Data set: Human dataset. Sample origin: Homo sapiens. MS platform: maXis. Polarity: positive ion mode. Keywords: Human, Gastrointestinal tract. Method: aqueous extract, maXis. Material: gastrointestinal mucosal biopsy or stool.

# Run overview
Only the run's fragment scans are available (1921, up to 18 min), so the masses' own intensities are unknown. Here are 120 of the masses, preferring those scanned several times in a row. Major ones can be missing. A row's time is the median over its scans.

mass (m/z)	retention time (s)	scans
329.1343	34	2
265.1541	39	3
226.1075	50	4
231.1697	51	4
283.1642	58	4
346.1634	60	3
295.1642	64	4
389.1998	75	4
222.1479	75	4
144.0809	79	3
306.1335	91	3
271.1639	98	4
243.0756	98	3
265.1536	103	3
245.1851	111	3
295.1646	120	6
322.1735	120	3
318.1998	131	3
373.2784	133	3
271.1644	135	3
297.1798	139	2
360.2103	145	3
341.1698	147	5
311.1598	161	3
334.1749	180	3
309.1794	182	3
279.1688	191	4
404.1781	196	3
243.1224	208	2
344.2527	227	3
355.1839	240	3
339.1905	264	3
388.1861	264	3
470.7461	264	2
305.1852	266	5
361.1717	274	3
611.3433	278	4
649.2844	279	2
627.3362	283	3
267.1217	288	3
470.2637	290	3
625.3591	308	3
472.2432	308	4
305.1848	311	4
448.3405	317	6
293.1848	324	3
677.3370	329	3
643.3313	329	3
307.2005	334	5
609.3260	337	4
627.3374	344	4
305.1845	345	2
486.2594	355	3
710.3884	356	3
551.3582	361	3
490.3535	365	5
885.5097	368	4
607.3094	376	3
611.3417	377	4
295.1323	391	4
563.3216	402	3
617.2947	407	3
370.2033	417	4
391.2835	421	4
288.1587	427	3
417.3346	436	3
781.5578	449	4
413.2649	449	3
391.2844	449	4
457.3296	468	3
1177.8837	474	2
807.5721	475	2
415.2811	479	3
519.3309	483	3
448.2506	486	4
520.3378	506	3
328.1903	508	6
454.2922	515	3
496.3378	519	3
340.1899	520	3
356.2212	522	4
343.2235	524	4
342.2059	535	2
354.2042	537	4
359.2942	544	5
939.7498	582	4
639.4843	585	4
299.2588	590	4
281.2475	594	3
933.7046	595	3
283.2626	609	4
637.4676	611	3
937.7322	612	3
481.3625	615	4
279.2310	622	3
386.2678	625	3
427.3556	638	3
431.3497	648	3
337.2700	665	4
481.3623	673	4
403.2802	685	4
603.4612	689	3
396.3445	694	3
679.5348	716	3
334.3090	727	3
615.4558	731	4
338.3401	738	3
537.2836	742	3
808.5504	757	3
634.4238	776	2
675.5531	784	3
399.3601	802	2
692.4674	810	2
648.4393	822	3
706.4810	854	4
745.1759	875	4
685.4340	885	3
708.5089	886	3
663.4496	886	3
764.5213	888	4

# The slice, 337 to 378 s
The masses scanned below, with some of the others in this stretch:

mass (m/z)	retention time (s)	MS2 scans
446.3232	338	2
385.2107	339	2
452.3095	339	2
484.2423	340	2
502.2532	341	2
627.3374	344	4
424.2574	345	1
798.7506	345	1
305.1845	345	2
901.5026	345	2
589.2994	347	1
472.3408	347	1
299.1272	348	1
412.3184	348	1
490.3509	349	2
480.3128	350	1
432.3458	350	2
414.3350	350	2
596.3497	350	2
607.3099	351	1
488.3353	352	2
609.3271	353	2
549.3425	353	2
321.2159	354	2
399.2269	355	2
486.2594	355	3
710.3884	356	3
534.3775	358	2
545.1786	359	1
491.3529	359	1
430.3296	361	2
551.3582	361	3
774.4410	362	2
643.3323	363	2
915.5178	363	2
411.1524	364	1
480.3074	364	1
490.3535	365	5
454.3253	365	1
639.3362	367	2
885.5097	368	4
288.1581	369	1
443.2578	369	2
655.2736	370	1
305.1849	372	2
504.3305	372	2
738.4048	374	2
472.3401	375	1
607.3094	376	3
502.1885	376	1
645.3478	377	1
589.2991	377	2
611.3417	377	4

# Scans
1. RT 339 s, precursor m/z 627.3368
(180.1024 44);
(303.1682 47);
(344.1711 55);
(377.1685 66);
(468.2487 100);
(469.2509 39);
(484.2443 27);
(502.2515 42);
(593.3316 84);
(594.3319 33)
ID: Likely formula C33H46N4O8 ([M+H]+, ion C33H47N4O8+).
Peak assignments:
  180.1024: C10H14NO2+
  344.1711: C16H26NO7+
  468.2487: C26H34N3O5+
  484.2443: C26H34N3O6+

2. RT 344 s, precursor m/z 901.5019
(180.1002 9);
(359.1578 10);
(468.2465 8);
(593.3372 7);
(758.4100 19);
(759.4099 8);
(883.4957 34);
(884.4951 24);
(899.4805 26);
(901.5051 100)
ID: Precursor loses H2O to 883.4957.

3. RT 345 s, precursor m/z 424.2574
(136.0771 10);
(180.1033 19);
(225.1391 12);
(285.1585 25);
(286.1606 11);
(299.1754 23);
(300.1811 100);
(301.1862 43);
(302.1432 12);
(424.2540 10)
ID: Unknown.

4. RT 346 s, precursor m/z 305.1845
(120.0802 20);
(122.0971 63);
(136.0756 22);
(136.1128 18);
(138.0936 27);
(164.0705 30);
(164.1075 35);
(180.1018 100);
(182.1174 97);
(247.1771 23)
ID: Composition C17H25N2O3+; not identified further. Possibly formed in the source.
Peak assignments:
  120.0802: C8H10N+
  122.0971: C8H12N+
  136.0756: C8H10NO+
  136.1128: C9H14N+
  164.0705: C9H10NO2+
  164.1075: C10H14NO+
  180.1018: C10H14NO2+
  182.1174: C10H16NO2+

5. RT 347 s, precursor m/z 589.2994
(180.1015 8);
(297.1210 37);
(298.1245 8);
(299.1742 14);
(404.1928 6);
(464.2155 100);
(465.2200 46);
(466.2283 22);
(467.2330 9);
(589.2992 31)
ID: Likely formula C33H40N4O6 ([M+H]+, ion C33H41N4O6+).
Peak assignments:
  180.1015: C10H14NO2+
  299.1742: C18H23N2O2+
  464.2155: C26H30N3O5+
  589.2992: precursor

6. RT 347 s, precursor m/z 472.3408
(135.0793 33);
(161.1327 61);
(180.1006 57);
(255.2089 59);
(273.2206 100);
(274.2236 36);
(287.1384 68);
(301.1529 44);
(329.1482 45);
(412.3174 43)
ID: Composition C29H46NO4+; not identified further. This scan alone may not settle the call.

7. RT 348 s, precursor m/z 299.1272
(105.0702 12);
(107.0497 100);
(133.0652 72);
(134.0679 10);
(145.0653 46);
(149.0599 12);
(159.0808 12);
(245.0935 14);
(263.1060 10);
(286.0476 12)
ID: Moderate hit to Enterolactone, O=C1OCC(Cc2cccc(O)c2)C1Cc1cccc(O)c1; C18H18O4 as [M+H]+. The formula is firmer than the structure.
Peak assignments:
  105.0702: C8H9+
  107.0497: C7H7O+
  133.0652: C9H9O+
  145.0653: C10H9O+
  149.0599: C9H9O2+
  159.0808: C11H11O+
  263.1060: C18H15O2+ loss of 2 H2O

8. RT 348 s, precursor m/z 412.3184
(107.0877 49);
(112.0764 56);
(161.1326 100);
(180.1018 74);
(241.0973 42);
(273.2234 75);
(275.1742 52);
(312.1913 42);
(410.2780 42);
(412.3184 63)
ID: Ion formula probably C27H42NO2+. This scan alone may not settle the call. Much of the strong signal is not assigned to this ion.

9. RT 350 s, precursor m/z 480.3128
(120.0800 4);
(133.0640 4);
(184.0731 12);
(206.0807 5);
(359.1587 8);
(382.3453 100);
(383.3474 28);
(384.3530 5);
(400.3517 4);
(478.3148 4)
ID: Ion formula probably C27H46NO4S+. Likely class: Steroids and steroid derivatives.
Peak assignments:
  206.0807: C11H12NO3+
  382.3453: C27H44N+ loss of H2O4S

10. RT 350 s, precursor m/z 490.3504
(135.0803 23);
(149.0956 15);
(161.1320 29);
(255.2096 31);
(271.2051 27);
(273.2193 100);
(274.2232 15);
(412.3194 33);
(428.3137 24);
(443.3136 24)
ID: Likely formula C29H47NO5 ([M+H]+, ion C29H48NO5+).
Peak assignments:
  135.0803: C9H11O+
  149.0956: C10H13O+
  161.1320: C12H17+
  255.2096: C19H27+
  271.2051: C19H27O+
  412.3194: C27H42NO2+ loss of C2H6O3
  428.3137: C27H42NO3+ loss of C2H6O2
  443.3136: C28H43O4+ loss of CH5NO

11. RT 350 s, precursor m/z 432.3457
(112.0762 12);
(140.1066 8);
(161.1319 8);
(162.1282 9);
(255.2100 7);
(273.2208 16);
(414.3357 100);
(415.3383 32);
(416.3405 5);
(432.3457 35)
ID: [M+H]+ of C27H45NO3; a weak lead is CC1CNC2C(C)C3C(CC4C5CCC6CC(O)CCC6(C)C5CCC43C)OC2(O)C1 or something close to it.
Peak assignments:
  112.0762: C6H10NO+
  140.1066: C8H14NO+
  161.1319: C12H17+
  162.1282: C11H16N+
  255.2100: C19H27+
  273.2208: C19H29O+
  414.3357: C27H44NO2+ loss of H2O
  432.3457: precursor
Structure candidates for C27H45NO3 [M+H]+, most likely first:
  CC1CNC2C(C)C3C(CC4C5CCC6CC(O)CCC6(C)C5CCC43C)OC2(O)C1, p=0.32
  CC1CNC2(CC1O)OC1CC3C4CCC5CC(O)CCC5(C)C4CCC3(C)C1C2C, p=0.06
  Peimine, CC1CCC2N(C1)CC1C3CC4C(CC(O)C5CC(O)CCC54C)C3CCC1C2(C)O, p=0.03
  none of these, p=0.59

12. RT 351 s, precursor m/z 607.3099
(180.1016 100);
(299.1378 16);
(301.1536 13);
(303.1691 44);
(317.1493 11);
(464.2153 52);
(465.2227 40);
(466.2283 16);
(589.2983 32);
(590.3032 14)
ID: Likely formula C33H42N4O7 ([M+H]+, ion C33H43N4O7+).
Peak assignments:
  180.1016: C10H14NO2+
  299.1378: C17H19N2O3+
  301.1536: C17H21N2O3+
  303.1691: C17H23N2O3+
  317.1493: C17H21N2O4+
  464.2153: C26H30N3O5+
  589.2983: C33H41N4O6+ loss of H2O

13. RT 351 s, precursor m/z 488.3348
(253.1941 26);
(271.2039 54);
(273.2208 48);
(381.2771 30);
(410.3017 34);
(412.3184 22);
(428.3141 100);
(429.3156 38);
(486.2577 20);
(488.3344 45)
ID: [M+H]+ of C29H45NO5; a weak lead is CC(=O)OC1CCC2(C)C(CCC3C2CCC2(C)C3CC3OC4(OCC(C)CC4=NO)C(C)C32)C1 or something close to it.
Peak assignments:
  253.1941: C19H25+
  273.2208: C19H29O+
  381.2771: C26H37O2+
  410.3017: C24H42O5+•
  428.3141: C27H42NO3+ loss of C2H4O2
  488.3344: precursor
Structure candidates for C29H45NO5 [M+H]+, most likely first:
  CC(=O)OC1CCC2(C)C(CCC3C2CCC2(C)C3CC3OC4(OCC(C)CC4=NO)C(C)C32)C1, p=0.10
  CC(=O)OC1CCC2(C)C(CCC3C2CCC2(C)C3CC3OC4(CC(C)CO4)C(=NO)C(C)C32)C1, p=0.04
  none of these, p=0.86

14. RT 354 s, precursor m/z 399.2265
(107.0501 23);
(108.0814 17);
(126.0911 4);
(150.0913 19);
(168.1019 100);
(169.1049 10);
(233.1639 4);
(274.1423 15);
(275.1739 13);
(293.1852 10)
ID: Likely formula C23H30N2O4 ([M+H]+, ion C23H31N2O4+).
Peak assignments:
  108.0814: C7H10N+
  150.0913: C9H12NO+
  168.1019: C9H14NO2+
  274.1423: C16H20NO3+
  275.1739: C16H23N2O2+
  293.1852: C16H25N2O3+

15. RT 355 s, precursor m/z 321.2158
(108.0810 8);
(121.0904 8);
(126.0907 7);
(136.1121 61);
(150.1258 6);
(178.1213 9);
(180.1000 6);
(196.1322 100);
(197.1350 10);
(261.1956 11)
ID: Ion formula probably C18H29N2O3+.
Peak assignments:
  108.0810: C7H10N+
  126.0907: C7H12NO+
  136.1121: C9H14N+
  196.1322: C11H18NO2+
  261.1956: C16H25N2O+ loss of C2H4O2

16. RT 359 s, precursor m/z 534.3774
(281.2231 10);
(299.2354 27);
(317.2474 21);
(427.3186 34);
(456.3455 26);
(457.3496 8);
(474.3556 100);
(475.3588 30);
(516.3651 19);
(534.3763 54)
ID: Likely formula C31H51NO6 ([M+H]+, ion C31H52NO6+).
Peak assignments:
  299.2354: C21H31O+
  317.2474: C21H33O2+
  427.3186: C28H43O3+
  456.3455: C29H46NO3+ loss of C2H6O3
  474.3556: C29H48NO4+ loss of C2H4O2
  516.3651: C31H50NO5+ loss of H2O
  534.3763: precursor

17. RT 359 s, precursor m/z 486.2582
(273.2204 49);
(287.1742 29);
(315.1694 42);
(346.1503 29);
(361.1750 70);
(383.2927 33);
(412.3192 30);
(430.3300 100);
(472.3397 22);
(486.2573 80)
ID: Likely formula C26H35N3O6 ([M+H]+, ion C26H36N3O6+). This scan alone may not settle the call.
Peak assignments:
  273.2204: C19H29O+
  287.1742: C17H23N2O2+
  315.1694: C18H23N2O3+
  346.1503: C18H22N2O5+•
  361.1750: C19H25N2O5+
  486.2573: precursor

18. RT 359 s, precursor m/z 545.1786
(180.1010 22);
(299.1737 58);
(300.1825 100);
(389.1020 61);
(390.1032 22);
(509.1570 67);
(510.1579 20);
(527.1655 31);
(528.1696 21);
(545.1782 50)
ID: Precursor loses 2 H2O to 509.1570.

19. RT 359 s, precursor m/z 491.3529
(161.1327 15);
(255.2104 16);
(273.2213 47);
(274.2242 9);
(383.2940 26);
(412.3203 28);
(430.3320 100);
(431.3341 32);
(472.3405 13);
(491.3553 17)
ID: Ion formula probably C29H48NO5+. What was isolated is the M+1 isotope of that ion.

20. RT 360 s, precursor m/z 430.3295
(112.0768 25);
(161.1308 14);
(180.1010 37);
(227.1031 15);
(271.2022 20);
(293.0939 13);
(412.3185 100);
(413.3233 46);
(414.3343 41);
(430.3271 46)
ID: Ion formula probably C27H44NO3+.

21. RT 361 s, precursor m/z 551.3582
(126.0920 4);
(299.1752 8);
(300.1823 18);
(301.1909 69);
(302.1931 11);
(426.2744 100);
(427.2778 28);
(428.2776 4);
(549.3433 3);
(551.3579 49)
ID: Ion formula probably C32H47N4O4+.
Peak assignments:
  299.1752: C18H23N2O2+
  300.1823: C18H24N2O2+•
  301.1909: C18H25N2O2+
  426.2744: C25H36N3O3+
  551.3579: precursor

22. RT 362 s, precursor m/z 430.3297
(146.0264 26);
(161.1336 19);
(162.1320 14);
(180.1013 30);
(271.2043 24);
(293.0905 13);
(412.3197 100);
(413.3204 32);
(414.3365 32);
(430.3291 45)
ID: Composition C27H44NO3+; not identified further.

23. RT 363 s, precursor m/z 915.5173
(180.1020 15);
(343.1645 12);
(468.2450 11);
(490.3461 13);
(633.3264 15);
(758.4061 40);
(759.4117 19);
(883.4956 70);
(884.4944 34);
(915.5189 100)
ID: Precursor loses CH4O to 883.4956.

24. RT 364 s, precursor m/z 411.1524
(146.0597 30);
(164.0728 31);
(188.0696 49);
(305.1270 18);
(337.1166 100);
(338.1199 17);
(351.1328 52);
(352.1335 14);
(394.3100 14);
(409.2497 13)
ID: Composition C22H23N2O6+; not identified further.
Peak assignments:
  146.0597: C9H8NO+
  188.0696: C11H10NO2+
  305.1270: C19H17N2O2+
  337.1166: C19H17N2O4+ loss of C3H6O2
  351.1328: C20H19N2O4+ loss of C2H4O2

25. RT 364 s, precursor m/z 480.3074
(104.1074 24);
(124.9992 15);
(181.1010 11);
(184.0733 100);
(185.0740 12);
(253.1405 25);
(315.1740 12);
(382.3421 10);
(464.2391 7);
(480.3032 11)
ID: [M+H]+ of LPC 15:1, C23H46NO7P (rule-based lipid annotation).
Peak assignments:
  104.1074: C5H14NO+
  124.9992: C2H6O4P+
  181.1010: C14H13+
  184.0733: C5H15NO4P+
  480.3032: precursor

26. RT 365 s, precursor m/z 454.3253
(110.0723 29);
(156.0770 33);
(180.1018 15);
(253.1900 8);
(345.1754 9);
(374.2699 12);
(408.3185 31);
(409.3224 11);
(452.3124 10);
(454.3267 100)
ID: Not annotated.

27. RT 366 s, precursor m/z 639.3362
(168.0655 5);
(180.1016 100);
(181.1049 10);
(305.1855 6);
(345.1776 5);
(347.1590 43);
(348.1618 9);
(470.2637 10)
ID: Likely formula C34H46N4O8 ([M+H]+, ion C34H47N4O8+).
Peak assignments:
  168.0655: C8H10NO3+
  180.1016: C10H14NO2+
  305.1855: C17H25N2O3+
  345.1776: C14H25N4O6+
  347.1590: C18H23N2O5+
  470.2637: C26H36N3O5+

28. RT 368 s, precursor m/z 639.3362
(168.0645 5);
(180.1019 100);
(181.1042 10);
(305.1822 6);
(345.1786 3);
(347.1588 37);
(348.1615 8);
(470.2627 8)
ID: Likely formula C34H46N4O8 ([M+H]+, ion C34H47N4O8+).
Peak assignments:
  180.1019: C10H14NO2+
  305.1822: C12H25N4O5+
  347.1588: C18H23N2O5+

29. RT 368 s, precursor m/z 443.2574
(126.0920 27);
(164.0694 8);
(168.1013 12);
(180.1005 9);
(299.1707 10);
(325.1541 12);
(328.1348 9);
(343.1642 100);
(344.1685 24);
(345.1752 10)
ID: Fragments with one fitting formula: 126.0920 C7H12NO+.

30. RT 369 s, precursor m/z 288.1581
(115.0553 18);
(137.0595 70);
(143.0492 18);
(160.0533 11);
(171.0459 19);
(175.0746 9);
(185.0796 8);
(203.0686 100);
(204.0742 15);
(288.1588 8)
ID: Composition C17H22NO3+; not identified further. This scan alone may not settle the call.

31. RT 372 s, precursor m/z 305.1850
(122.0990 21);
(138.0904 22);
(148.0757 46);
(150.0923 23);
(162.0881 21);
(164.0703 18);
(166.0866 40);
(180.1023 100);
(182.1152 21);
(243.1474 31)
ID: Likely formula C17H24N2O3 ([M+H]+, ion C17H25N2O3+).

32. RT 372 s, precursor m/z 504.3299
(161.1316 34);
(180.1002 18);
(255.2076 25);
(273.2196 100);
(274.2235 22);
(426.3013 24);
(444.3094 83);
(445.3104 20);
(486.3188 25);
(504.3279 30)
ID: Likely formula C29H45NO6 ([M+H]+, ion C29H46NO6+). Likely class: Steroids and steroid derivatives.
Peak assignments:
  161.1316: C12H17+
  273.2196: C19H29O+
  426.3013: C27H40NO3+ loss of C2H6O3
  444.3094: C27H42NO4+ loss of C2H4O2
  486.3188: C29H44NO5+ loss of H2O
  504.3279: precursor
Structure candidates for C29H45NO6 [M+H]+, most likely first:
  CC(=O)OC1CC(C(=O)O)CNC12OC1CC3C4CCC5CC(O)CCC5(C)C4CCC3(C)C1C2C (in silico), p=0.11
  none of these, p=0.89

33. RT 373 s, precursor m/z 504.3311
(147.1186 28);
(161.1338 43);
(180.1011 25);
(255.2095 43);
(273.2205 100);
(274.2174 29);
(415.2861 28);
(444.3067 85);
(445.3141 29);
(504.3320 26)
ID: Ion formula probably C29H46NO6+.

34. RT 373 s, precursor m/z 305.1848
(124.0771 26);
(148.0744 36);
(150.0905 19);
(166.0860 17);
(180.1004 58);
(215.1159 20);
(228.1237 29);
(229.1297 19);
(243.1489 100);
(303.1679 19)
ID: Ion formula probably C17H25N2O3+. This scan alone may not settle the call.

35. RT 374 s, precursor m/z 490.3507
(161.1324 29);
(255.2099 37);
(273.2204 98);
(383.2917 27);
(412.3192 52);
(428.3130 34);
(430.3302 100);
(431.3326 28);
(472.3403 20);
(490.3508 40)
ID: Likely formula C29H47NO5 ([M+H]+, ion C29H48NO5+).
Peak assignments:
  161.1324: C12H17+
  255.2099: C19H27+
  273.2204: C19H29O+
  412.3192: C27H42NO2+ loss of C2H6O3
  430.3302: C27H44NO3+ loss of C2H4O2
  472.3403: C29H46NO4+ loss of H2O
  490.3508: precursor

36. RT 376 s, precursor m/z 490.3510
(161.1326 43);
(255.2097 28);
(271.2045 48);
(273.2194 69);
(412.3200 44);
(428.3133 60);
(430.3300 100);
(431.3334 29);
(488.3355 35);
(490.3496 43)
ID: Likely formula C29H47NO5 ([M+H]+, ion C29H48NO5+).
Peak assignments:
  161.1326: C12H17+
  255.2097: C19H27+
  271.2045: C19H27O+
  412.3200: C27H42NO2+ loss of C2H6O3
  428.3133: C27H42NO3+ loss of C2H6O2
  430.3300: C27H44NO3+ loss of C2H4O2
  490.3496: precursor
Structure candidates for C29H47NO5 [M+H]+, most likely first:
  CC(=O)OC1CC(CO)CNC12OC1CC3C4CCC5CC(O)CCC5(C)C4CCC3(C)C1C2C (in silico), p=0.10
  CC(=O)OC1CCC2(C)C(CCC3C2CCC2(C)C3CC3OC4(NCC(CO)CC4O)C(C)C32)C1 (in silico), p=0.03
  none of these, p=0.87

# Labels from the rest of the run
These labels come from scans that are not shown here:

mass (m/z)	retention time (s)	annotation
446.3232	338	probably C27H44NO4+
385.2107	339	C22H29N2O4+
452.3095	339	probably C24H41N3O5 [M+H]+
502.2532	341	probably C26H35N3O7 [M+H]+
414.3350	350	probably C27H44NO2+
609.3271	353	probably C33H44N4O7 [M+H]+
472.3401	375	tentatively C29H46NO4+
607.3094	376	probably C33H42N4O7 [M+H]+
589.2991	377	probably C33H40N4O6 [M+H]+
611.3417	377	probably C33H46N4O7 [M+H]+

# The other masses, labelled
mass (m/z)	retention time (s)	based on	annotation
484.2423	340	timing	probably [M+H-H2O]+ of the molecule that gives 502.2532 (C26H35N3O7)
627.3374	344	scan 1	probably C33H46N4O8 [M+H]+
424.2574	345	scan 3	no label
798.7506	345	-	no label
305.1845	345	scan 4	probably C17H25N2O3+
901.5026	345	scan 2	no label
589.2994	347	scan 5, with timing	probably [M+H-H2O]+ of the molecule that gives 607.3099 (C33H42N4O7)
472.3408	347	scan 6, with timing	probably [M+H-H2O]+ of the molecule that gives 490.3509 (C29H47NO5)
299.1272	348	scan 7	tentatively Enterolactone or an isomer, C18H18O4 [M+H]+
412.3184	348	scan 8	tentatively C27H42NO2+ (the spectrum may be mixed)
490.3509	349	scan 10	probably C29H47NO5 [M+H]+
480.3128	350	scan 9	tentatively C27H46NO4S+
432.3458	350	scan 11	tentatively CC1CNC2C(C)C3C(CC4C5CCC6CC(O)CCC6(C)C5CCC43C)OC2(O)C1 or an isomer, C27H45NO3 [M+H]+
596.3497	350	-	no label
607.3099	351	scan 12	probably C33H42N4O7 [M+H]+
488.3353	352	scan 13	tentatively CC(=O)OC1CCC2(C)C(CCC3C2CCC2(C)C3CC3OC4(OCC(C)CC4=NO)C(C)C32)C1 or an isomer, C29H45NO5 [M+H]+
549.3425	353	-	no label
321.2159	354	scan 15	tentatively C18H29N2O3+
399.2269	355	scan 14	probably C23H30N2O4 [M+H]+
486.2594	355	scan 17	probably C26H35N3O6 [M+H]+
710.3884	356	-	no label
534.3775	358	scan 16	probably C31H51NO6 [M+H]+
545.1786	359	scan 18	no label
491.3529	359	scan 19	perhaps an isotope peak of C29H48NO5+
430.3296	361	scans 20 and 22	tentatively C27H44NO3+
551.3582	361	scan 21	tentatively C32H47N4O4+
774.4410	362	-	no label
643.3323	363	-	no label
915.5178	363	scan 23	no label
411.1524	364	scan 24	C22H23N2O6+
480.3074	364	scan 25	LPC 15:1, C23H46NO7P [M+H]+
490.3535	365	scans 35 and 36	probably C29H47NO5 [M+H]+
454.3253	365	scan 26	no label
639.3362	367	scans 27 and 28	probably C34H46N4O8 [M+H]+
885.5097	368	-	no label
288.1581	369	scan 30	probably C17H22NO3+
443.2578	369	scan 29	no label
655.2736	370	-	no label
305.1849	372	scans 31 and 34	probably C17H24N2O3 [M+H]+
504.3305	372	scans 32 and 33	probably C29H45NO6 [M+H]+
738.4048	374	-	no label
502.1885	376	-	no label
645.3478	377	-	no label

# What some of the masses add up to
- At 341 s, 2 masses probably come from one molecule, C26H35N3O7: 502.2532 [M+H]+ and 484.2423 [M+H-H2O]+.
- At 349 s, 2 masses probably come from one molecule, C29H47NO5: 490.3509 [M+H]+ and 472.3408 [M+H-H2O]+.
- At 351 s, 2 masses probably come from one molecule, C33H42N4O7: 607.3099 [M+H]+ and 589.2994 [M+H-H2O]+.